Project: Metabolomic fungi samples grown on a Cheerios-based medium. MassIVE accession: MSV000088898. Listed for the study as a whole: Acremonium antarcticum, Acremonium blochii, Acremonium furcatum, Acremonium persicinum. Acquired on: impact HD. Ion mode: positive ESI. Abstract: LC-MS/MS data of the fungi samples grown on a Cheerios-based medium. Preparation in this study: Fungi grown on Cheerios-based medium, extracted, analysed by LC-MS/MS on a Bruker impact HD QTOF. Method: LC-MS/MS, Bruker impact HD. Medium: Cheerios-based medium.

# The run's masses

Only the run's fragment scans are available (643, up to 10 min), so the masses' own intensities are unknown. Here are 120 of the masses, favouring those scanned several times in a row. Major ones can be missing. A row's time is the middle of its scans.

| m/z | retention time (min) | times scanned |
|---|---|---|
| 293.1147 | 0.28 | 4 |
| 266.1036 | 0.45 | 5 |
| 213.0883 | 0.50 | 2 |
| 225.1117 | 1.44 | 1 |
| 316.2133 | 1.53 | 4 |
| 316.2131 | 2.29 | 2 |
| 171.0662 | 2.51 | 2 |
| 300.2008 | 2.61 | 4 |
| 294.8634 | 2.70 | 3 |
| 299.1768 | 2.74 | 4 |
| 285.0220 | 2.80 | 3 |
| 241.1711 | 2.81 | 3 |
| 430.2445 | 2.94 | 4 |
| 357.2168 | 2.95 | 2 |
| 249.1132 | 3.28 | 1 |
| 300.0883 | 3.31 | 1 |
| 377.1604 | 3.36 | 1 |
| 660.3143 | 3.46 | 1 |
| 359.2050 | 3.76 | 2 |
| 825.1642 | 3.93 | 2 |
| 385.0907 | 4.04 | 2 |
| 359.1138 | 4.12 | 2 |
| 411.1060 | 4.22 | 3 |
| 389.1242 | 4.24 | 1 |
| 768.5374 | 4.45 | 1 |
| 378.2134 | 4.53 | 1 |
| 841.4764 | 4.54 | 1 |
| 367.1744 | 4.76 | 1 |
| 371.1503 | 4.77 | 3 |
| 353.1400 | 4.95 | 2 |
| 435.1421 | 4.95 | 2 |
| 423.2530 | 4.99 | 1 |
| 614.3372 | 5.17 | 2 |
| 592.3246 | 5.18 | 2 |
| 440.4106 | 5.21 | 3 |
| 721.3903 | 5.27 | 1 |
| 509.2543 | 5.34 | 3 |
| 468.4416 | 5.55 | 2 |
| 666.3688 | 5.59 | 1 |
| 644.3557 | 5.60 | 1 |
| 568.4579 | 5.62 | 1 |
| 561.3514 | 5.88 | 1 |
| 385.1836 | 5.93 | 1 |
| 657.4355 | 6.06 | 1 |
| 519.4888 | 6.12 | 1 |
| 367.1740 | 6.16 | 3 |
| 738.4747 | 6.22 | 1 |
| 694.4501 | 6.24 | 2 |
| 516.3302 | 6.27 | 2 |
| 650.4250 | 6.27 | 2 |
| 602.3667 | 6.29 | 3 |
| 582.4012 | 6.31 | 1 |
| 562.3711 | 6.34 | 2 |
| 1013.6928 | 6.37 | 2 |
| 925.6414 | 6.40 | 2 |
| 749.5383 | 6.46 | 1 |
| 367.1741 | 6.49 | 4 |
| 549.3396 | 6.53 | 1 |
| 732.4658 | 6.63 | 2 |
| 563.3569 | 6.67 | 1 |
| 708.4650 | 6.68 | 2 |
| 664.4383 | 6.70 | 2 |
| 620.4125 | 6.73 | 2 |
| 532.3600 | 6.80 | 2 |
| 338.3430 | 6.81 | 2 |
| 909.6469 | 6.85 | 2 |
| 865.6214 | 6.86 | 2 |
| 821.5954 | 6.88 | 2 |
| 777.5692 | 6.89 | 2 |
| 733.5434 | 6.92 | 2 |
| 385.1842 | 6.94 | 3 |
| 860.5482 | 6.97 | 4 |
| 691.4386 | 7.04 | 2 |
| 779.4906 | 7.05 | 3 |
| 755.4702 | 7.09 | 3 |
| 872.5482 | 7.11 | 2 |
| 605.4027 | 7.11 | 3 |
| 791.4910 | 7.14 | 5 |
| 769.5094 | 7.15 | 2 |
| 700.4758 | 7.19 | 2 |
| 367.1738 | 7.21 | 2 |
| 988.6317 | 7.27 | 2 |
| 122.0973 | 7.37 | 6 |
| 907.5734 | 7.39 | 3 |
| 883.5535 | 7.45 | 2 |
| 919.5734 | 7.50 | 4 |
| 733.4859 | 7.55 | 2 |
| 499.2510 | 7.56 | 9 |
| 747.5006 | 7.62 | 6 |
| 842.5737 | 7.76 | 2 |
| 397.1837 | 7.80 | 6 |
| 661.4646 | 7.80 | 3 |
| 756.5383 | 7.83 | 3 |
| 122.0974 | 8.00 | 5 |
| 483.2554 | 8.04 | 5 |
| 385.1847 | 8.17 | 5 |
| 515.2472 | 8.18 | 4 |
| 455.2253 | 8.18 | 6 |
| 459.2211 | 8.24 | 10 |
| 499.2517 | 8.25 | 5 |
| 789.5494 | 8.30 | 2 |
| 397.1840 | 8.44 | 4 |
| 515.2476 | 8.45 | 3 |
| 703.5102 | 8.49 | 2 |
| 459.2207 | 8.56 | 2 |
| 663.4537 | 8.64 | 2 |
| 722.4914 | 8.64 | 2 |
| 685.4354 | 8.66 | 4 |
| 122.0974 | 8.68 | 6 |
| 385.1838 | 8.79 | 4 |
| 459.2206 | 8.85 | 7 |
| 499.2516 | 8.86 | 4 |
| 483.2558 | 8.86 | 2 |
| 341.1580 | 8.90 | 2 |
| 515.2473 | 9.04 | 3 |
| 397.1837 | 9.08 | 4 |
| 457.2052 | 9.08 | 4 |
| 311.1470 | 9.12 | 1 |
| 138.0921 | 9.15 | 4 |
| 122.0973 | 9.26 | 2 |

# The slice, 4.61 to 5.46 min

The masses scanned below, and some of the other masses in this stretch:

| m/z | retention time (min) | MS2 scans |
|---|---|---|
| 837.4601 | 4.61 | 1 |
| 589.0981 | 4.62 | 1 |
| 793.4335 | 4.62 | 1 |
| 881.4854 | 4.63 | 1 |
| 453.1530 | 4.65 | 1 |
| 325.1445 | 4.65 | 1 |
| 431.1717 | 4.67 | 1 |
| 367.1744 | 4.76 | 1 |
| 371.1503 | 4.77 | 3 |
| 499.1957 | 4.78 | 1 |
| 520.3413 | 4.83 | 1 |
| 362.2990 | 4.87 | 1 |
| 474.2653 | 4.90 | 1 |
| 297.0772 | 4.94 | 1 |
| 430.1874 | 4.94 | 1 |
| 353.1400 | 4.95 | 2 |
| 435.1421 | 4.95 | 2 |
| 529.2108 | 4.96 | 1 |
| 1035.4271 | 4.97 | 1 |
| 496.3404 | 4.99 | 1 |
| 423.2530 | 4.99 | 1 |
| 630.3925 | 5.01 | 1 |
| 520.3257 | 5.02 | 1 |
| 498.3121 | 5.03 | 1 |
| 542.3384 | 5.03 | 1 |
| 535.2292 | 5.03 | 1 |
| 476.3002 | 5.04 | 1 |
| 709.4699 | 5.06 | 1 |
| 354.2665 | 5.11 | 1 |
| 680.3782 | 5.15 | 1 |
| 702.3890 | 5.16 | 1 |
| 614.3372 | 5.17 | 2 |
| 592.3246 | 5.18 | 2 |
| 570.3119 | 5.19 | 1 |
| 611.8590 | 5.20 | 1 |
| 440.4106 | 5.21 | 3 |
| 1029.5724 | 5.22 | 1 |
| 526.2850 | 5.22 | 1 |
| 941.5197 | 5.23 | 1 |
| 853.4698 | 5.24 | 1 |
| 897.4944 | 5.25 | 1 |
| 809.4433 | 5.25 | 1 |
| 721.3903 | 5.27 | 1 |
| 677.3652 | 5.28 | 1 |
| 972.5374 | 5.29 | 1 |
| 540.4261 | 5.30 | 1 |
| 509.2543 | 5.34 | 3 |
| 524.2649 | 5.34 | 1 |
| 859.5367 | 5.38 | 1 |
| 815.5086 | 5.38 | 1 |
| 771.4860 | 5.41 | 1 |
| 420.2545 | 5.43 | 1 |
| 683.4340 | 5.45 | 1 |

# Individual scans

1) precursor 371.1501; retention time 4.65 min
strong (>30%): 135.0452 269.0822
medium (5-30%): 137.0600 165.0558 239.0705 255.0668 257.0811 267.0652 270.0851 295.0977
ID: Assigned ions: 269.0822 C16H13O4+, 255.0668 C15H11O4+, 135.0452 C8H7O2+. C21H23O6+; most likely C21H22O6 as [M+H]+. No structure assigned.

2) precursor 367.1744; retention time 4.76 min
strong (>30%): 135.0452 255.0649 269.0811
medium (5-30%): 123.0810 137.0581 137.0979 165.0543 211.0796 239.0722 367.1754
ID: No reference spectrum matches. No confident formula. Small ions: 137.0979 C9H13O+.

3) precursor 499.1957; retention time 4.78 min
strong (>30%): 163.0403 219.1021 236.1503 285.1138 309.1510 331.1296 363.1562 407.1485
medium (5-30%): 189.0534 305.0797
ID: C25H32NaO9+; most likely C25H32O9 as [M+Na]+. No structure assigned. Class: Benzene and substituted derivatives.

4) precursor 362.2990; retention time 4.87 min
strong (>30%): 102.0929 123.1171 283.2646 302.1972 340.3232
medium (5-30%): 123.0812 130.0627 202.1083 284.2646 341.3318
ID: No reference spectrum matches. No confident formula. Small ions: 123.1171 C9H15+, 102.0929 C5H12NO+.

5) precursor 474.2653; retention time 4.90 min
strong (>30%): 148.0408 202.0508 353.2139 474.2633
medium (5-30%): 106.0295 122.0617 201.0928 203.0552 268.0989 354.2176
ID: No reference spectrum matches. Candidate ion formulas, none certain: C22H40N3O6S+, score 0.28. Small ions: 122.0617 C7H8NO+.

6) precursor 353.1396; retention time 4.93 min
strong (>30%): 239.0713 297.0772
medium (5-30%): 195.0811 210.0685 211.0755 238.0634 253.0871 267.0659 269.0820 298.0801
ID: Assigned product ions: 297.0772 C17H13O5+, 269.0820 C16H13O4+, 239.0713 C15H11O3+. Composition C21H21O5+; not identified further.

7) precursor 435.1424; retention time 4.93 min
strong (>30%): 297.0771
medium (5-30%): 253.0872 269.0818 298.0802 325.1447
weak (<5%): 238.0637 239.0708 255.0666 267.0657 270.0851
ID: Reads as metal adduct ion.

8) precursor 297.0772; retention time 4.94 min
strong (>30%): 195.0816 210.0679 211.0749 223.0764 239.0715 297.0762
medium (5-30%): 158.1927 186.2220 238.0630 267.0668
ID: Peaks explained: 267.0668 C16H11O4+, 239.0715 C15H11O3+, 223.0764 C15H11O2+, 195.0816 C14H11O+. Composition C17H13O5+; not identified further.

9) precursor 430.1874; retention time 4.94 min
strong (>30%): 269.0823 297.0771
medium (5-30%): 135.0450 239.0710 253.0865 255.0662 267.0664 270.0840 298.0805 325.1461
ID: Fragments: 297.0771 C17H13O5+, 269.0823 C16H13O4+. Tentative composition C23H28NO7+.

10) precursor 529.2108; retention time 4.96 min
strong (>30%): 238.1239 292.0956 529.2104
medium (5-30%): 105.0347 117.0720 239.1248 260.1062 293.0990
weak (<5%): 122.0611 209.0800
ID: Diagnostic: 105.0347 benzoyl. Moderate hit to Asperphenamate, O=C(NC(COC(=O)C(Cc1ccccc1)NC(=O)c1ccccc1)Cc1ccccc1)c1ccccc1; C32H30N2O4 as [M+Na]+. The formula is firmer than the structure. Class: Organic acids and derivatives / Carboxylic acids and derivatives.

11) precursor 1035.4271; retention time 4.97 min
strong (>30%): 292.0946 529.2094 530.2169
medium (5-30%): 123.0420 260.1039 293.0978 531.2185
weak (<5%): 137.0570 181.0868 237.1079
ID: Appears at about the same time as scan 10, and the two masses fit one molecule, C32H30N2O4, as [M+Na]+ there and [2M+Na]+ here. The ion is then C64H60N4NaO8+.

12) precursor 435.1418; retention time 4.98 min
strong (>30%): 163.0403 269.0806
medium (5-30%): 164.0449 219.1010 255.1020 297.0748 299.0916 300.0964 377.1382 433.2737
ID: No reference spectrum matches. Candidate ion formulas, none certain: C21H27N2O4S2+, score 0.09.

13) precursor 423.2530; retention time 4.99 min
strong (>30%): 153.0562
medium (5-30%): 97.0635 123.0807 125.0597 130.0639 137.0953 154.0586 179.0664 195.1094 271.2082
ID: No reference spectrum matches. No confident formula. Small ions: 153.0562 C8H9O3+.

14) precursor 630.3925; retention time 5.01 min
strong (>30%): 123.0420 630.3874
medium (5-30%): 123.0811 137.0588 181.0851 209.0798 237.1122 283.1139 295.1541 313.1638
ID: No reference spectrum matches. No confident formula.

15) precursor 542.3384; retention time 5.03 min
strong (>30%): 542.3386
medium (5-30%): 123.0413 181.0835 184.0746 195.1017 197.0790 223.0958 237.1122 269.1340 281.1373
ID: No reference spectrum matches. No confident formula.

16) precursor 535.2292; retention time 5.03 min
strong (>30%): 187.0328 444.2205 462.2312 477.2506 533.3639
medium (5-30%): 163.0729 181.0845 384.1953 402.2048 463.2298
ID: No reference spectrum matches. No confident formula.

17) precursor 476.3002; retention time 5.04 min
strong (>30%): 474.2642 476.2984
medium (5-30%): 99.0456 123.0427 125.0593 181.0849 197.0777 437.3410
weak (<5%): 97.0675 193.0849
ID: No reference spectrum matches. No confident formula. Small ions: 99.0456 C5H7O2+.

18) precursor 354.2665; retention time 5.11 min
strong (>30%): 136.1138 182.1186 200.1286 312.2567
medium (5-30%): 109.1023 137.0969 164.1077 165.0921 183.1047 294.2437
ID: Assigned ions: 312.2567 C18H34NO3+, 294.2437 C18H32NO2+, 200.1286 C10H18NO3+, 182.1186 C10H16NO2+, 165.0921 C10H13O2+, 136.1138 C9H14N+. Composition C20H36NO4+; not identified further.

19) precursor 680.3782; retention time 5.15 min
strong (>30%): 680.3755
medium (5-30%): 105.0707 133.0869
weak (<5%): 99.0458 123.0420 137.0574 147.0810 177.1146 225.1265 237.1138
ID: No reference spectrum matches. No confident formula. Small ions: 105.0707 C8H9+.

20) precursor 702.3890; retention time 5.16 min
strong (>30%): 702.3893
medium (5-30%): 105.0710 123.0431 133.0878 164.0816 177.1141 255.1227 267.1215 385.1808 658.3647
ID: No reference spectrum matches. No confident formula. Small ions: 133.0878 C6H13O3+, 105.0710 C8H9+.

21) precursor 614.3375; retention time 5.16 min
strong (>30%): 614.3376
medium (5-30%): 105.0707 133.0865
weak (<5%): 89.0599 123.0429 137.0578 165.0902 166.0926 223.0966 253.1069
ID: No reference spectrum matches. No confident formula. Small ions: 105.0707 C8H9+, 89.0599 C4H9O2+.

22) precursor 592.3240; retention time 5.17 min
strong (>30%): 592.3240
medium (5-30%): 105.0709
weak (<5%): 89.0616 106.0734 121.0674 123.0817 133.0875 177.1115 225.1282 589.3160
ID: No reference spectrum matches. No confident formula. Small ions: 133.0875 C6H13O3+, 123.0817 C8H11O+, 105.0709 C8H9+.

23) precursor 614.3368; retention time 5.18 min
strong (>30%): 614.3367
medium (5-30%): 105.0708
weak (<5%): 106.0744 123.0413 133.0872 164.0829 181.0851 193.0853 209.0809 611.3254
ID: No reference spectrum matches. No confident formula. Small ions: 133.0872 C6H13O3+, 105.0708 C8H9+.

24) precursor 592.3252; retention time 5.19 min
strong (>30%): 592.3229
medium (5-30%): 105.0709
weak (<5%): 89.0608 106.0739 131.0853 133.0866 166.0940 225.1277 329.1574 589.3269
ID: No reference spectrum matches. No confident formula. Small ions: 105.0709 C8H9+, 89.0608 C4H9O2+.

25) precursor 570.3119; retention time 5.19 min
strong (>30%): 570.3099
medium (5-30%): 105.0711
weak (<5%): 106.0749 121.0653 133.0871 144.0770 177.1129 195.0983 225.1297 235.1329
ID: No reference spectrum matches. No confident formula. Small ions: 144.0770 C5H10N3O2+, 133.0871 C6H13O3+, 105.0711 C8H9+.

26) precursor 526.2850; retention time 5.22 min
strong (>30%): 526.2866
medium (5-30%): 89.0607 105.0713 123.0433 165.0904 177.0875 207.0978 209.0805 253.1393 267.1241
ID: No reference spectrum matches. No confident formula. Small ions: 105.0713 C8H9+, 89.0607 C4H9O2+.

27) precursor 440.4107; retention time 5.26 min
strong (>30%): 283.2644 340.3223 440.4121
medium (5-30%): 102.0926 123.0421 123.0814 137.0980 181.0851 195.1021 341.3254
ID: Peaks explained: 340.3223 C21H42NO2+, 283.2644 C18H35O2+, 137.0980 C9H13O+, 123.0814 C8H11O+. Tentative composition C27H54NO3+.

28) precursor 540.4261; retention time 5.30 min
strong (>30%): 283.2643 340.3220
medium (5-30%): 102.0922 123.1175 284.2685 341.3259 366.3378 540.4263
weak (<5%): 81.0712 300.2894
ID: Fragments: 366.3378 C23H44NO2+, 340.3220 C21H42NO2+, 283.2643 C18H35O2+, 123.1175 C9H15+, 102.0922 C5H12NO+. C31H58NO6+; most likely C31H57NO6 as [M+H]+. No structure assigned. Class: Fatty Acyls.
Ranked candidates for C31H57NO6 [M+H]+:
0.23 CCCCCCCCCCCCCCCC(=O)OCCN1C(C)(C)CC(OC(=O)CCC(=O)O)CC1(C)C (in silico)
0.77 other

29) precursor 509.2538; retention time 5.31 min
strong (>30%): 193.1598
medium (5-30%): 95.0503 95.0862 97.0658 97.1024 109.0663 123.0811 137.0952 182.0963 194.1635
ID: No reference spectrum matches. No confident formula. Small ions: 109.0663 C7H9O+, 97.1024 C7H13+, 97.0658 C6H9O+, 95.0862 C7H11+, 95.0503 C6H7O+.

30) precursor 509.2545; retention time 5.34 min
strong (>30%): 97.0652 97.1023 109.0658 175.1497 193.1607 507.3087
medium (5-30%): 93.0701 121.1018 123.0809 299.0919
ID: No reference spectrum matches. No confident formula. Small ions: 121.1018 C9H13+, 109.0658 C7H9O+, 97.1023 C7H13+, 93.0701 C7H9+.

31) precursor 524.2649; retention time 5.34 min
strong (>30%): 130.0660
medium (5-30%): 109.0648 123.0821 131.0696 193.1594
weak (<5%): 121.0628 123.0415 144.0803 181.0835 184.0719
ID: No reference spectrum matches. No confident formula. Small ions: 130.0660 C9H8N+, 123.0821 C8H11O+.

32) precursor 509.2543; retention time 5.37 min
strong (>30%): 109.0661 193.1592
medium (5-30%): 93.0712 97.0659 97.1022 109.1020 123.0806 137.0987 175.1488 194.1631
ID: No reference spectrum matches. No confident formula. Small ions: 109.1020 C8H13+, 109.0661 C7H9O+, 97.1022 C7H13+, 97.0659 C6H9O+, 93.0712 C7H9+.

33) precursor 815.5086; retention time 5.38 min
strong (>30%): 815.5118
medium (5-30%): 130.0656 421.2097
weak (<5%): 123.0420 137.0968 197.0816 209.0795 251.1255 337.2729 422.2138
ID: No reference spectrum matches. No confident formula. Small ions: 130.0656 C9H8N+.

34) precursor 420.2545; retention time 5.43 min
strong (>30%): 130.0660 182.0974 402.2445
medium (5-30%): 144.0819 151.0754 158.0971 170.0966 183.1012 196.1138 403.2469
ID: Assigned product ions: 402.2445 C27H32NO2+, 182.0974 C13H12N+, 170.0966 C12H12N+, 151.0754 C9H11O2+, 144.0819 C10H10N+, 130.0660 C9H8N+. C27H34NO3+; most likely C27H33NO3 as [M+H]+. No structure assigned.
Ranked candidates for C27H33NO3 [M+H]+:
0.16 13-Desoxypaxilline, CC(C)(O)C1OC2CCC3(C)C(CCC4Cc5c([nH]c6ccccc56)C43C)C2=CC1=O
0.04 CC(C)C1OC2CCC3(C)C(O)(CCC4Cc5c([nH]c6ccccc56)C43C)C2=CC1=O (in silico)
0.80 other

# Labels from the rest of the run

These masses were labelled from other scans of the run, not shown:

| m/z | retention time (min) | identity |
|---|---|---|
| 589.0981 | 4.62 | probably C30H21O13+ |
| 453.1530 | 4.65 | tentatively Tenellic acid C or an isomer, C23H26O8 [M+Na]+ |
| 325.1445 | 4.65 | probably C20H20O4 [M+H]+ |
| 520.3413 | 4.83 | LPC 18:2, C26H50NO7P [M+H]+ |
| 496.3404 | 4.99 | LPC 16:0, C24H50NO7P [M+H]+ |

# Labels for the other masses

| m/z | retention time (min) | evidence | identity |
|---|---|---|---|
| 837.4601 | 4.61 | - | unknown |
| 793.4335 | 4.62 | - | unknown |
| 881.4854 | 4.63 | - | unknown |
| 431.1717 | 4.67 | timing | probably [M+H]+ of the molecule that gives 453.1530 (tentatively Tenellic acid C or an isomer) |
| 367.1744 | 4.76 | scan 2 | unknown |
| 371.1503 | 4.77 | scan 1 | probably C21H22O6 [M+H]+ |
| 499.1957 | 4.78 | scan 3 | probably C25H32O9 [M+Na]+ |
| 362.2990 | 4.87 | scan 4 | unknown |
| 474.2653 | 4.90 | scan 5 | unknown |
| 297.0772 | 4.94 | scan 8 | C17H13O5+ |
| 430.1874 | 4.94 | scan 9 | tentatively C23H28NO7+ |
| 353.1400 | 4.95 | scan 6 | C21H21O5+ |
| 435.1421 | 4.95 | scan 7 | probably a metal adduct ion |
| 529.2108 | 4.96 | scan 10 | tentatively Asperphenamate or an isomer, C32H30N2O4 [M+Na]+ |
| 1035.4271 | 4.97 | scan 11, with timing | probably [2M+Na]+ of the molecule that gives 529.2108 (tentatively Asperphenamate or an isomer) |
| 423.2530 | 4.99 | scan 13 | unknown |
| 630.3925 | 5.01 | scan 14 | unknown |
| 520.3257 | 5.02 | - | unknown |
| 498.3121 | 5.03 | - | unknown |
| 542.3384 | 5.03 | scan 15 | unknown |
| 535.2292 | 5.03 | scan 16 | unknown |
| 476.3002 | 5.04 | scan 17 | unknown |
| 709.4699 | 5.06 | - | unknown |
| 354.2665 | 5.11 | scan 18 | C20H36NO4+ |
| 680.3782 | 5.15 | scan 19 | unknown |
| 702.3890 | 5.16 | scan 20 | unknown |
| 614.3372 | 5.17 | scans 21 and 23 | unknown |
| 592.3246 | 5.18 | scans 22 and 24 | unknown |
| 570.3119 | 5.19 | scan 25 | unknown |
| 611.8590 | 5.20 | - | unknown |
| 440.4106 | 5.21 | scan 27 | tentatively C27H54NO3+ |
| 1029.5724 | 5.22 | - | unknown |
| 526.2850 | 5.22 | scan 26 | unknown |
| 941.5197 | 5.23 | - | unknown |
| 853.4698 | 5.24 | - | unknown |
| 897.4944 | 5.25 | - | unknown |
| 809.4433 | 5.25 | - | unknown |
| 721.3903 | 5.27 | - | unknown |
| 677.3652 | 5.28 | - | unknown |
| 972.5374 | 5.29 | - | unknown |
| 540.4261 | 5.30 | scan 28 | probably C31H57NO6 [M+H]+ |
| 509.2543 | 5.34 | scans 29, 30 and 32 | unknown |
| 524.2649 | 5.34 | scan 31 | unknown |
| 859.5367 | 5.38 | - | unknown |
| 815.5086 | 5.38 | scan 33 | unknown |
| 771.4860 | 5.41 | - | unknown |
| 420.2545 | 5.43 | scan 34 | probably C27H33NO3 [M+H]+ |
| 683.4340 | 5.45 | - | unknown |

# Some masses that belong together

- At 4.65 min, 2 masses probably come from one molecule, tentatively Tenellic acid C or an isomer (C23H26O8): 453.1530 [M+Na]+ and 431.1717 [M+H]+.
- At 4.96 min, 2 masses probably come from one molecule, tentatively Asperphenamate or an isomer (C32H30N2O4): 529.2108 [M+Na]+ and 1035.4271 [2M+Na]+.